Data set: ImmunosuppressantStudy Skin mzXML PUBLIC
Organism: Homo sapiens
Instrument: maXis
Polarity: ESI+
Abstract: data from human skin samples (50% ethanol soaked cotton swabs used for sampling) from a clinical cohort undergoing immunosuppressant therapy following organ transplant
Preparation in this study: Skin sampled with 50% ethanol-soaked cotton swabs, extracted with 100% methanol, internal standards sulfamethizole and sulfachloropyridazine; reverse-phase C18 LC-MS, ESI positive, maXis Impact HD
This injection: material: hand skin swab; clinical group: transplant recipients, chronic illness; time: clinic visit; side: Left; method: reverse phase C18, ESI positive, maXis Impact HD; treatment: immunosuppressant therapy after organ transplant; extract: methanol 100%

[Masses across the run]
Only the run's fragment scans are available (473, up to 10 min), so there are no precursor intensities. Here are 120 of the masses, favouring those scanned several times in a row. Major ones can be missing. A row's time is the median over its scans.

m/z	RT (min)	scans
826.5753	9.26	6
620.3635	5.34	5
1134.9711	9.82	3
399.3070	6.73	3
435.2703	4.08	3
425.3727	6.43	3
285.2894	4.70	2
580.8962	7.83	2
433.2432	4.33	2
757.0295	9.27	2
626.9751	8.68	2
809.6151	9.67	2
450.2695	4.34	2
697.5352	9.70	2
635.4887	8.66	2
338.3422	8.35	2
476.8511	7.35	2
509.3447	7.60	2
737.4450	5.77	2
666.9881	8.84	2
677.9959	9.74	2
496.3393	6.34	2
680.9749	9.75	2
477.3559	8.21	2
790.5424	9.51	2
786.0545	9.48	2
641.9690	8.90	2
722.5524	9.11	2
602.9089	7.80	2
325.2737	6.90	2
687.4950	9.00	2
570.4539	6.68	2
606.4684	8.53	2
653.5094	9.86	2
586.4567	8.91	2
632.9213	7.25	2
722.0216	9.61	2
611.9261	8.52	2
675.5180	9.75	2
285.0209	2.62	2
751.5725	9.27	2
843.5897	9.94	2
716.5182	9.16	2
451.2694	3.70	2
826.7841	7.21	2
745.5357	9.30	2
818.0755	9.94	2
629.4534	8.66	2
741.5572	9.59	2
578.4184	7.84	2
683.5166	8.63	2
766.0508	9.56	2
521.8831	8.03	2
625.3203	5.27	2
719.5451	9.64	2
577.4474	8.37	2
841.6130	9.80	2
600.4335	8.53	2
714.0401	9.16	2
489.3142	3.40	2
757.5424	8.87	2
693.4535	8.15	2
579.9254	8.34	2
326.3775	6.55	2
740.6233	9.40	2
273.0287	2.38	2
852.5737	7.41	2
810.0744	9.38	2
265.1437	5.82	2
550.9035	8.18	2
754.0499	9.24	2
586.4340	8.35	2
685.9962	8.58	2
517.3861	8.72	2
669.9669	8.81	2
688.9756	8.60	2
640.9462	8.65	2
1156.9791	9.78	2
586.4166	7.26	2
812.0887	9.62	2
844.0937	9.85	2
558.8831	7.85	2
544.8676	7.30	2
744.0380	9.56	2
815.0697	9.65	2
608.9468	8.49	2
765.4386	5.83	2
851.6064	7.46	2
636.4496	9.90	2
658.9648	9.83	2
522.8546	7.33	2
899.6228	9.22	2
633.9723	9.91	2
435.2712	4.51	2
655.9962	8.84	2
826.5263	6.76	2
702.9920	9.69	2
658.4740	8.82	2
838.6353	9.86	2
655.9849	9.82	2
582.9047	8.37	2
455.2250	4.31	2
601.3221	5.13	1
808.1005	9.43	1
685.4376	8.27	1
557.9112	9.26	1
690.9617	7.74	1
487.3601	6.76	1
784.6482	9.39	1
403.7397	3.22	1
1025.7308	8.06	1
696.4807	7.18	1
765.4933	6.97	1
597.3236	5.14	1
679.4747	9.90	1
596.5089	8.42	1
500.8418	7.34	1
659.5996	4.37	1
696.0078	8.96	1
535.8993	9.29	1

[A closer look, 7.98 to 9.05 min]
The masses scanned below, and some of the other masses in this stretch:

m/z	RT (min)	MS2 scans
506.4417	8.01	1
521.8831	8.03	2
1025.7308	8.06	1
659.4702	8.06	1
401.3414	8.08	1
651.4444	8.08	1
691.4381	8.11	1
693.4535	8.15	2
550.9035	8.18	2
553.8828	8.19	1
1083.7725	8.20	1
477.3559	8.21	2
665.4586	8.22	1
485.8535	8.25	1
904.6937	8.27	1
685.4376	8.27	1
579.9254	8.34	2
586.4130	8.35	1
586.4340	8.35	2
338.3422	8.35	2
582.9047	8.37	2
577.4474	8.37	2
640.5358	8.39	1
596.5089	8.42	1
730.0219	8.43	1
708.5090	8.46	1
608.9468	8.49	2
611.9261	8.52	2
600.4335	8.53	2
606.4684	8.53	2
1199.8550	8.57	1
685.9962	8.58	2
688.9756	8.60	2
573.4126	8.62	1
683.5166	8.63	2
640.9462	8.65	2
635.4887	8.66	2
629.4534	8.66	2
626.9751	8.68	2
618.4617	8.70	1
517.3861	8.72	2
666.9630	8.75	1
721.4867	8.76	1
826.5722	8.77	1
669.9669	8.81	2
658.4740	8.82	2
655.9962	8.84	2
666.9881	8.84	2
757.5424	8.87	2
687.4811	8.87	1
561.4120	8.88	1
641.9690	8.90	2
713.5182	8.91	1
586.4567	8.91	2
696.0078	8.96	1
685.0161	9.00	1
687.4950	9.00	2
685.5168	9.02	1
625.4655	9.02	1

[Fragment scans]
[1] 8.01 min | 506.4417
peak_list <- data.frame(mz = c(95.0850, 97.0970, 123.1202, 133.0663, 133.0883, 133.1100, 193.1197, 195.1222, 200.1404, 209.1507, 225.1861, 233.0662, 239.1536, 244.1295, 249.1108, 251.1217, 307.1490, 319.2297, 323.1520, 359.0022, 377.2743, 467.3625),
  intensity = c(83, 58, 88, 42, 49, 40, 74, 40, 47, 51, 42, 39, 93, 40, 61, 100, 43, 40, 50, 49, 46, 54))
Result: Ion formula C28H60NO6+; adduct and structure open. A better scan would help confirm this.

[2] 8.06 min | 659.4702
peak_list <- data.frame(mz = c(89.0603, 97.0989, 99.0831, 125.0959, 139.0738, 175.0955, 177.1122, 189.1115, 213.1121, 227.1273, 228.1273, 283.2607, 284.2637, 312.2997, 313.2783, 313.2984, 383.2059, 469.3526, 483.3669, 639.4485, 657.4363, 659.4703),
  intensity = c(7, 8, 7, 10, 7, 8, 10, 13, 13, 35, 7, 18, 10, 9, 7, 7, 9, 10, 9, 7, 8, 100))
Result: Tentatively CCCCCCCCCCCCCCCCCC(=O)OCCOCCOCCOCCOCCOCCOCCOCCO or a related isomer (C34H68O10, [M+Na]+). This ion alone may not settle the call. Estimated probability 0.61.
Peak formulas, by exact mass:
- 125.0959 = C8H13O+
- 139.0738 = C6H12NaO2+
- 175.0955 = C8H15O4+
- 189.1115 = C9H17O4+
- 213.1121 = C11H17O4+
- 227.1273 = C12H19O4+
- 469.3526 = C25H50NaO6+
- 483.3669 = C26H52NaO6+
- 659.4703 = C34H68NaO10+ precursor

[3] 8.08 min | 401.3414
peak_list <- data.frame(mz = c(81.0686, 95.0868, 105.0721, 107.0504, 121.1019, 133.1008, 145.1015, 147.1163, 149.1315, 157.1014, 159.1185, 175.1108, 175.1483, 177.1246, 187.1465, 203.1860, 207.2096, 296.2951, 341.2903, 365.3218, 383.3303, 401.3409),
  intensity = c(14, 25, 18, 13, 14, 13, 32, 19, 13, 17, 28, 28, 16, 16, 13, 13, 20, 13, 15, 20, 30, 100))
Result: Likely 7-Oxocholesterol, CC(C)CCCC(C)C1CCC2C3C(=O)C=C4CC(O)CCC4(C)C3CCC12C or a close isomer (C27H44O2, [M+H]+).

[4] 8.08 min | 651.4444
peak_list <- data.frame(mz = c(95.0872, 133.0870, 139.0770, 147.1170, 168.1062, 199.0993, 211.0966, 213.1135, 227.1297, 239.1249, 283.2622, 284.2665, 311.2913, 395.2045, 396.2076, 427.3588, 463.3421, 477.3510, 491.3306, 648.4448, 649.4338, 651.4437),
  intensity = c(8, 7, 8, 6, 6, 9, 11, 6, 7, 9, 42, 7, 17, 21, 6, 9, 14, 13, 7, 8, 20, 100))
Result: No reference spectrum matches. No formula scored well. By mass alone: 147.1170 C11H15+.

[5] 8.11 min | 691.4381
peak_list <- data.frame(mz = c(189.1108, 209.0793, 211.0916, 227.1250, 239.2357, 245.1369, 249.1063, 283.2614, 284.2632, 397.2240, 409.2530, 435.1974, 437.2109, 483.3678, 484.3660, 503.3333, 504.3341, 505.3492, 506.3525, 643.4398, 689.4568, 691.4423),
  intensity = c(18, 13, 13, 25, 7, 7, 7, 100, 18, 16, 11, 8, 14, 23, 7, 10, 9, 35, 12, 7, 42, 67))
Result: Tentative composition C37H64NaO10+.
Peak formulas, by exact mass:
- 209.0793 = C9H14NaO4+
- 227.1250 = C10H20NaO4+
- 239.2357 = C16H31O+
- 397.2240 = C21H33O7+
- 435.1974 = C21H32NaO8+
- 503.3333 = C28H48NaO6+
- 505.3492 = C28H50NaO6+
- 691.4423 = C37H64NaO10+ precursor

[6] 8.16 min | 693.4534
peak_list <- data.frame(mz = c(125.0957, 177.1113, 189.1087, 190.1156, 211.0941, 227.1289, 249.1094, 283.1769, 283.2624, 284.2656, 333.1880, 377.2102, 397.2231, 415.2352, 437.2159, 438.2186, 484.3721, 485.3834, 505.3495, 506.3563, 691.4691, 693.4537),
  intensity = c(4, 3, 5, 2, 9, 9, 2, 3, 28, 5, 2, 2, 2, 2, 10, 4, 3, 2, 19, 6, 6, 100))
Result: Tentative composition C37H66NaO10+.
Peak formulas, by exact mass:
- 125.0957 = C8H13O+
- 211.0941 = C9H16NaO4+
- 227.1289 = C12H19O4+
- 249.1094 = C12H18NaO4+
- 283.1769 = C12H27O7+
- 333.1880 = C14H30NaO7+
- 397.2231 = C21H33O7+
- 415.2352 = C21H35O8+
- 437.2159 = C21H34NaO8+
- 693.4537 = C37H66NaO10+ precursor

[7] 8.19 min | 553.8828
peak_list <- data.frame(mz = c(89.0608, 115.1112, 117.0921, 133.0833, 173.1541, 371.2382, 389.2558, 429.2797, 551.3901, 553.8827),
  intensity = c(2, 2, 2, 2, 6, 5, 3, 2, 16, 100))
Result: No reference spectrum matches. No formula scored well. By mass alone: 173.1541 C10H21O2+, 117.0921 C6H13O2+, 89.0608 C4H9O2+.

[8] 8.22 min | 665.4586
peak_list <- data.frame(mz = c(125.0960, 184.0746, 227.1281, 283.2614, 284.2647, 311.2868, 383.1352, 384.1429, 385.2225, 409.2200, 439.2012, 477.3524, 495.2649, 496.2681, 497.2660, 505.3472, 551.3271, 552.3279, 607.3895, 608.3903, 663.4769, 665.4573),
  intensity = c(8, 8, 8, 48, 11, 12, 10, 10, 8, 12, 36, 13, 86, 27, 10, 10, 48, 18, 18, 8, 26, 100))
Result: Ion formula C36H66NaO9+; adduct and structure open. A better scan would help confirm this. Much of the strong signal is not assigned to this ion.

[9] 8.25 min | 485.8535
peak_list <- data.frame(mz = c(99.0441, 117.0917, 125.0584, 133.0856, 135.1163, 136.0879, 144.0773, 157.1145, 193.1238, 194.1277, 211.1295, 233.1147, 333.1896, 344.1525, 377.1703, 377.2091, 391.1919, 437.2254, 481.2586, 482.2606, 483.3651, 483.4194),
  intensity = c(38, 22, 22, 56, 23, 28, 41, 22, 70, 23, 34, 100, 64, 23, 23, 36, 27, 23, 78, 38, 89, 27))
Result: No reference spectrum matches. No formula scored well. By mass alone: 135.1163 C10H15+, 117.0917 C6H13O2+.

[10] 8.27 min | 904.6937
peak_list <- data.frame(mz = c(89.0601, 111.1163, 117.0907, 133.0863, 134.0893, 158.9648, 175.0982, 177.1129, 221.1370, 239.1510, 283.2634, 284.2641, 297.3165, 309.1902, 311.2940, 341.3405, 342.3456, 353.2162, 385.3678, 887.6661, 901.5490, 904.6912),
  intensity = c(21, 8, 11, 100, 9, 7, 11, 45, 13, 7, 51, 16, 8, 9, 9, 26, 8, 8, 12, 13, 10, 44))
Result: Tentative composition C46H98NO15+. Estimated probability 0.70.
Peak formulas, by exact mass:
- 89.0601 = C4H9O2+
- 111.1163 = C8H15+
- 117.0907 = C6H13O2+
- 175.0982 = C11H13NO+•
- 177.1129 = C8H17O4+
- 297.3165 = C20H41O+
- 309.1902 = C14H29O7+
- 311.2940 = C20H39O2+
- 341.3405 = C22H45O2+
- 353.2162 = C16H33O8+
- 385.3678 = C24H49O3+
- 887.6661 = C46H95O15+ loss of NH3
- 904.6912 = C46H98NO15+ precursor
Structure candidates for C46H94O15 [M+NH4]+, most likely first:
- CCCCCCCCCCCCCCCCCCOCCOCCOCCOCCOCCOCCOCCOCCOCCOCCOCCOCCOCCOCCO, p=0.31
- other, p=0.69

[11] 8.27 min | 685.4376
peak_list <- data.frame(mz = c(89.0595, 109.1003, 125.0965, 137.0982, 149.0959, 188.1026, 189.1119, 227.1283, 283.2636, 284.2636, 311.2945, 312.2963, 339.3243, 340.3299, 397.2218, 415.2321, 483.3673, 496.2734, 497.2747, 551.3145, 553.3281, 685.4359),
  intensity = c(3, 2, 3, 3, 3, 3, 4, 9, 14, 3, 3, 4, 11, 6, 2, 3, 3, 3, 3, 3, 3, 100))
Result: Tentative composition C42H63NaO4P+. This ion alone may not settle the call.

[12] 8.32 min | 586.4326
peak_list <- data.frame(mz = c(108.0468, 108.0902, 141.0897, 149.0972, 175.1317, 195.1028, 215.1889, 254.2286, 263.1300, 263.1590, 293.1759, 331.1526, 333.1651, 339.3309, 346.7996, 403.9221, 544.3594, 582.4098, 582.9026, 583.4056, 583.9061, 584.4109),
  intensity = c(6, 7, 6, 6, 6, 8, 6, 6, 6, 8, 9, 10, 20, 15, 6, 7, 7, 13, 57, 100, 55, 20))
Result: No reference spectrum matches. No formula scored well. By mass alone: 149.0972 C10H13O+.

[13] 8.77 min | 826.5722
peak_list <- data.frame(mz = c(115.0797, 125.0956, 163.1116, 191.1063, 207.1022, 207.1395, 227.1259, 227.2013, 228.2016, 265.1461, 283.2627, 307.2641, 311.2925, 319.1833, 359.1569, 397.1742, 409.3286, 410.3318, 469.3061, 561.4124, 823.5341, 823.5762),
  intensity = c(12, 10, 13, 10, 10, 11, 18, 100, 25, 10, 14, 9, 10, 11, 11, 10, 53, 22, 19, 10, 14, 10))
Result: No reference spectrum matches. No formula scored well.

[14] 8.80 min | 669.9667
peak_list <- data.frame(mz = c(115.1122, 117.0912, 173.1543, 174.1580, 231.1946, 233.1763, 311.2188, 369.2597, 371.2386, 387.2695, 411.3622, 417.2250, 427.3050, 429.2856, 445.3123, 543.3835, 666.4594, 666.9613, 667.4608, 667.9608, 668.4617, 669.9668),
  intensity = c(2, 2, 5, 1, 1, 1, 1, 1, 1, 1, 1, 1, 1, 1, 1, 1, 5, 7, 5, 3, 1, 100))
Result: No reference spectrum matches. No formula scored well. By mass alone: 173.1543 C10H21O2+, 115.1122 C7H15O+.

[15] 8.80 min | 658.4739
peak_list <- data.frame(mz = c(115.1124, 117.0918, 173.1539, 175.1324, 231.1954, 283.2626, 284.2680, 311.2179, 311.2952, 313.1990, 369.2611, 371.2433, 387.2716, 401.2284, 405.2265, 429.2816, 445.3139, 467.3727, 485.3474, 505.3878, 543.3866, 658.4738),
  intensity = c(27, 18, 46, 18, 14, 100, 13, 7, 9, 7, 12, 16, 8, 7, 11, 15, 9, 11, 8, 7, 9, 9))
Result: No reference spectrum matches. No formula scored well. By mass alone: 117.0918 C6H13O2+, 115.1124 C7H15O+.

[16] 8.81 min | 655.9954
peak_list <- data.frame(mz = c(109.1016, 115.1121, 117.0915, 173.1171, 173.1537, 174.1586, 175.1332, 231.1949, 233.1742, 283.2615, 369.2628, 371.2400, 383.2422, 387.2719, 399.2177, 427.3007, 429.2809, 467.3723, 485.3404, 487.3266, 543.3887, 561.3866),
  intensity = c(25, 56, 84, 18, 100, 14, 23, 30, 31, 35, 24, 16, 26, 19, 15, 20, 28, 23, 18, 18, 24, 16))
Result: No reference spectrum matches. No formula scored well. By mass alone: 117.0915 C6H13O2+, 115.1121 C7H15O+, 109.1016 C8H13+.

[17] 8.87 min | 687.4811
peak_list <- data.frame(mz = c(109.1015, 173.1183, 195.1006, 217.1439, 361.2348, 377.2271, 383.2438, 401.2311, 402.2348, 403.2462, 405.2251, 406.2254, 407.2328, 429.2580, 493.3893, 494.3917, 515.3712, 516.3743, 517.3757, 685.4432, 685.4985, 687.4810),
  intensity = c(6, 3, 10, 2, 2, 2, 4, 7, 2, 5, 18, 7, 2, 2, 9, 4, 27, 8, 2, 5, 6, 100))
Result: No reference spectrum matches. No formula scored well. By mass alone: 109.1015 C8H13+.

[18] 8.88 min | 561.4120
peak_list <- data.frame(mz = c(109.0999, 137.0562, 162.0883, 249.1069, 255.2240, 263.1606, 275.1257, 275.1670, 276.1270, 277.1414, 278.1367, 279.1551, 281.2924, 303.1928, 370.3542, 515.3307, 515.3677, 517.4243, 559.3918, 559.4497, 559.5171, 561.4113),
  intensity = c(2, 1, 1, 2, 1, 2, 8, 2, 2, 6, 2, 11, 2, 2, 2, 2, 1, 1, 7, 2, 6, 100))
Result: Tentative composition C32H58NaO6+. This ion alone may not settle the call.

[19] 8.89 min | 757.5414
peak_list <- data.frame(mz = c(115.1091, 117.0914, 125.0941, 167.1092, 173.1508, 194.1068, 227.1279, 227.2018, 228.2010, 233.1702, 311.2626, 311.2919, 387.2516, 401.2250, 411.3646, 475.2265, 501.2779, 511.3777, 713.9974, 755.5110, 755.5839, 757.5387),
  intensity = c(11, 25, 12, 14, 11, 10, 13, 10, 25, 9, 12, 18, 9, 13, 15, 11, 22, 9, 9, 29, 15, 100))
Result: Ion formula C40H78NaO11+; adduct and structure open. This ion alone may not settle the call.

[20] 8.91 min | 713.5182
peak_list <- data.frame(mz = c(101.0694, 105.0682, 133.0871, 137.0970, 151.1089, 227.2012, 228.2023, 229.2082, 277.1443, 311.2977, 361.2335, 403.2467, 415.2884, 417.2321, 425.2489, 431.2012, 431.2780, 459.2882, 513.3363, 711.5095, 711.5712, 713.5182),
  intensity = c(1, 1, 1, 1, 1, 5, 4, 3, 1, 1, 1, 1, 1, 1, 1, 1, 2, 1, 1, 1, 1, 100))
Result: Tentative composition C38H74NaO10+. This ion alone may not settle the call.

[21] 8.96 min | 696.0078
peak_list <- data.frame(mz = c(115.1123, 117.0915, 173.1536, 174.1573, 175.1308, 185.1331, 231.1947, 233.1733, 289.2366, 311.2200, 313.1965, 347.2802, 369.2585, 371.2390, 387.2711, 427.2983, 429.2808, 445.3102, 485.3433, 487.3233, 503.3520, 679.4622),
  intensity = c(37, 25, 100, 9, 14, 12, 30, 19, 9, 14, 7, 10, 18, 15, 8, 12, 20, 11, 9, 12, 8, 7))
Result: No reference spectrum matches. No formula scored well. By mass alone: 117.0915 C6H13O2+, 115.1123 C7H15O+.

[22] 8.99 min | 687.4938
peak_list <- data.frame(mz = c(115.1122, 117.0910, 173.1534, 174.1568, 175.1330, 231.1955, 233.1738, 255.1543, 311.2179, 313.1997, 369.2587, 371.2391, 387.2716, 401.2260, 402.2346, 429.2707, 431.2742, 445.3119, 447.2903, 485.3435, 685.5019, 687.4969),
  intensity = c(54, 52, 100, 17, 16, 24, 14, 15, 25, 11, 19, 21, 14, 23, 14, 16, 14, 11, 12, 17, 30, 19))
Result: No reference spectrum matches. No formula scored well. By mass alone: 115.1122 C7H15O+.

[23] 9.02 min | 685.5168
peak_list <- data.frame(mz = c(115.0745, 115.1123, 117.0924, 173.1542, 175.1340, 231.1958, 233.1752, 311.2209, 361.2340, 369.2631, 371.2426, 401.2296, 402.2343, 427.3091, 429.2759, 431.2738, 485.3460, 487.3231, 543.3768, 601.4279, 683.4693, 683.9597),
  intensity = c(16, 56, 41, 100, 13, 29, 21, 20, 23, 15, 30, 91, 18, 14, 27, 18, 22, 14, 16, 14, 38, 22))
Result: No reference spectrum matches. No formula scored well. By mass alone: 173.1542 C10H21O2+, 115.1123 C7H15O+.

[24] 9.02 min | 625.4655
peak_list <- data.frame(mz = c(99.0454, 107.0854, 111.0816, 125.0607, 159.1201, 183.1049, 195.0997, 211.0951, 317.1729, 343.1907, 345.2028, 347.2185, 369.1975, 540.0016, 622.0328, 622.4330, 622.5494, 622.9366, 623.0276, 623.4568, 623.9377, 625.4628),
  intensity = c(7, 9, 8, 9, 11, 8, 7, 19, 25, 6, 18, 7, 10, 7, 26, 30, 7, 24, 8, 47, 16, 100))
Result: Tentative composition C34H66NaO8+. This ion alone may not settle the call. Much of the strong signal is not assigned to this ion.

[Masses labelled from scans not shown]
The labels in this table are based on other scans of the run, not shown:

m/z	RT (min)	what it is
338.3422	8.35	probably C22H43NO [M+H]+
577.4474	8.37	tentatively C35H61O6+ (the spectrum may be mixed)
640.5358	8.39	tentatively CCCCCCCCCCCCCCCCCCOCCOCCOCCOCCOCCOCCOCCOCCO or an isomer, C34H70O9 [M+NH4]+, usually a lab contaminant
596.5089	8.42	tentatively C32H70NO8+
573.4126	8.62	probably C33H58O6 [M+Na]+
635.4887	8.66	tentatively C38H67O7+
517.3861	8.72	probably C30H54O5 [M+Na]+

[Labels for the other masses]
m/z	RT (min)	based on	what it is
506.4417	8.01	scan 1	probably C28H60NO6+
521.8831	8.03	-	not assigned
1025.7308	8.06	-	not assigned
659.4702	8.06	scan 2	tentatively CCCCCCCCCCCCCCCCCC(=O)OCCOCCOCCOCCOCCOCCOCCOCCO or an isomer, C34H68O10 [M+Na]+, usually a lab contaminant
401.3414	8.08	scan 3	likely 7-Oxocholesterol or an isomer, C27H44O2 [M+H]+
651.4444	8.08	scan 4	not assigned
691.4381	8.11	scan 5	tentatively C37H64NaO10+
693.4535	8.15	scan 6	tentatively C37H66NaO10+
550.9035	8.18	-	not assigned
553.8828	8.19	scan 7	not assigned
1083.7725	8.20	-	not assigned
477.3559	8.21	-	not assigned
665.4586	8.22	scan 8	probably C36H66NaO9+ (the spectrum may be mixed)
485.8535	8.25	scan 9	not assigned
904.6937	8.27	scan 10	tentatively C46H98NO15+
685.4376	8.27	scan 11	tentatively C42H63NaO4P+
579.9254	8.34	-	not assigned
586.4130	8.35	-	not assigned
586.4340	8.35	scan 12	not assigned
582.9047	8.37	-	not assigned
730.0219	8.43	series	probably an ethoxylated polymer, one of a series 44.026 Da apart in neutral mass
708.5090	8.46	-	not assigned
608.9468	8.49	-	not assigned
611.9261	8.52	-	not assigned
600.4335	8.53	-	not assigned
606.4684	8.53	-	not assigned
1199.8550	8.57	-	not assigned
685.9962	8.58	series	probably an ethoxylated polymer, one of a series 44.026 Da apart in neutral mass
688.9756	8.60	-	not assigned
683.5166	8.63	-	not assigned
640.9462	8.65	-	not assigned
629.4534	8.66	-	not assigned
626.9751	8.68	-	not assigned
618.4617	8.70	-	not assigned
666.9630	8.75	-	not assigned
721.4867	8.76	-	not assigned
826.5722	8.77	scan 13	not assigned
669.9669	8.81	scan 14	not assigned
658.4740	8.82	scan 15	not assigned
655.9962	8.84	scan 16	not assigned
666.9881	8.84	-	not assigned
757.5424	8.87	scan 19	probably C40H78NaO11+
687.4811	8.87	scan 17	not assigned
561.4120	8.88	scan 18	tentatively C32H58NaO6+
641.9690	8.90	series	probably an ethoxylated polymer, one of a series 44.026 Da apart in neutral mass
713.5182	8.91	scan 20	tentatively C38H74NaO10+
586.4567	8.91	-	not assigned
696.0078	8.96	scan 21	not assigned
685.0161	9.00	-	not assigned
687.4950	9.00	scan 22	not assigned
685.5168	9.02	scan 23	not assigned
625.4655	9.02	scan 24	tentatively C34H66NaO8+ (the spectrum may be mixed)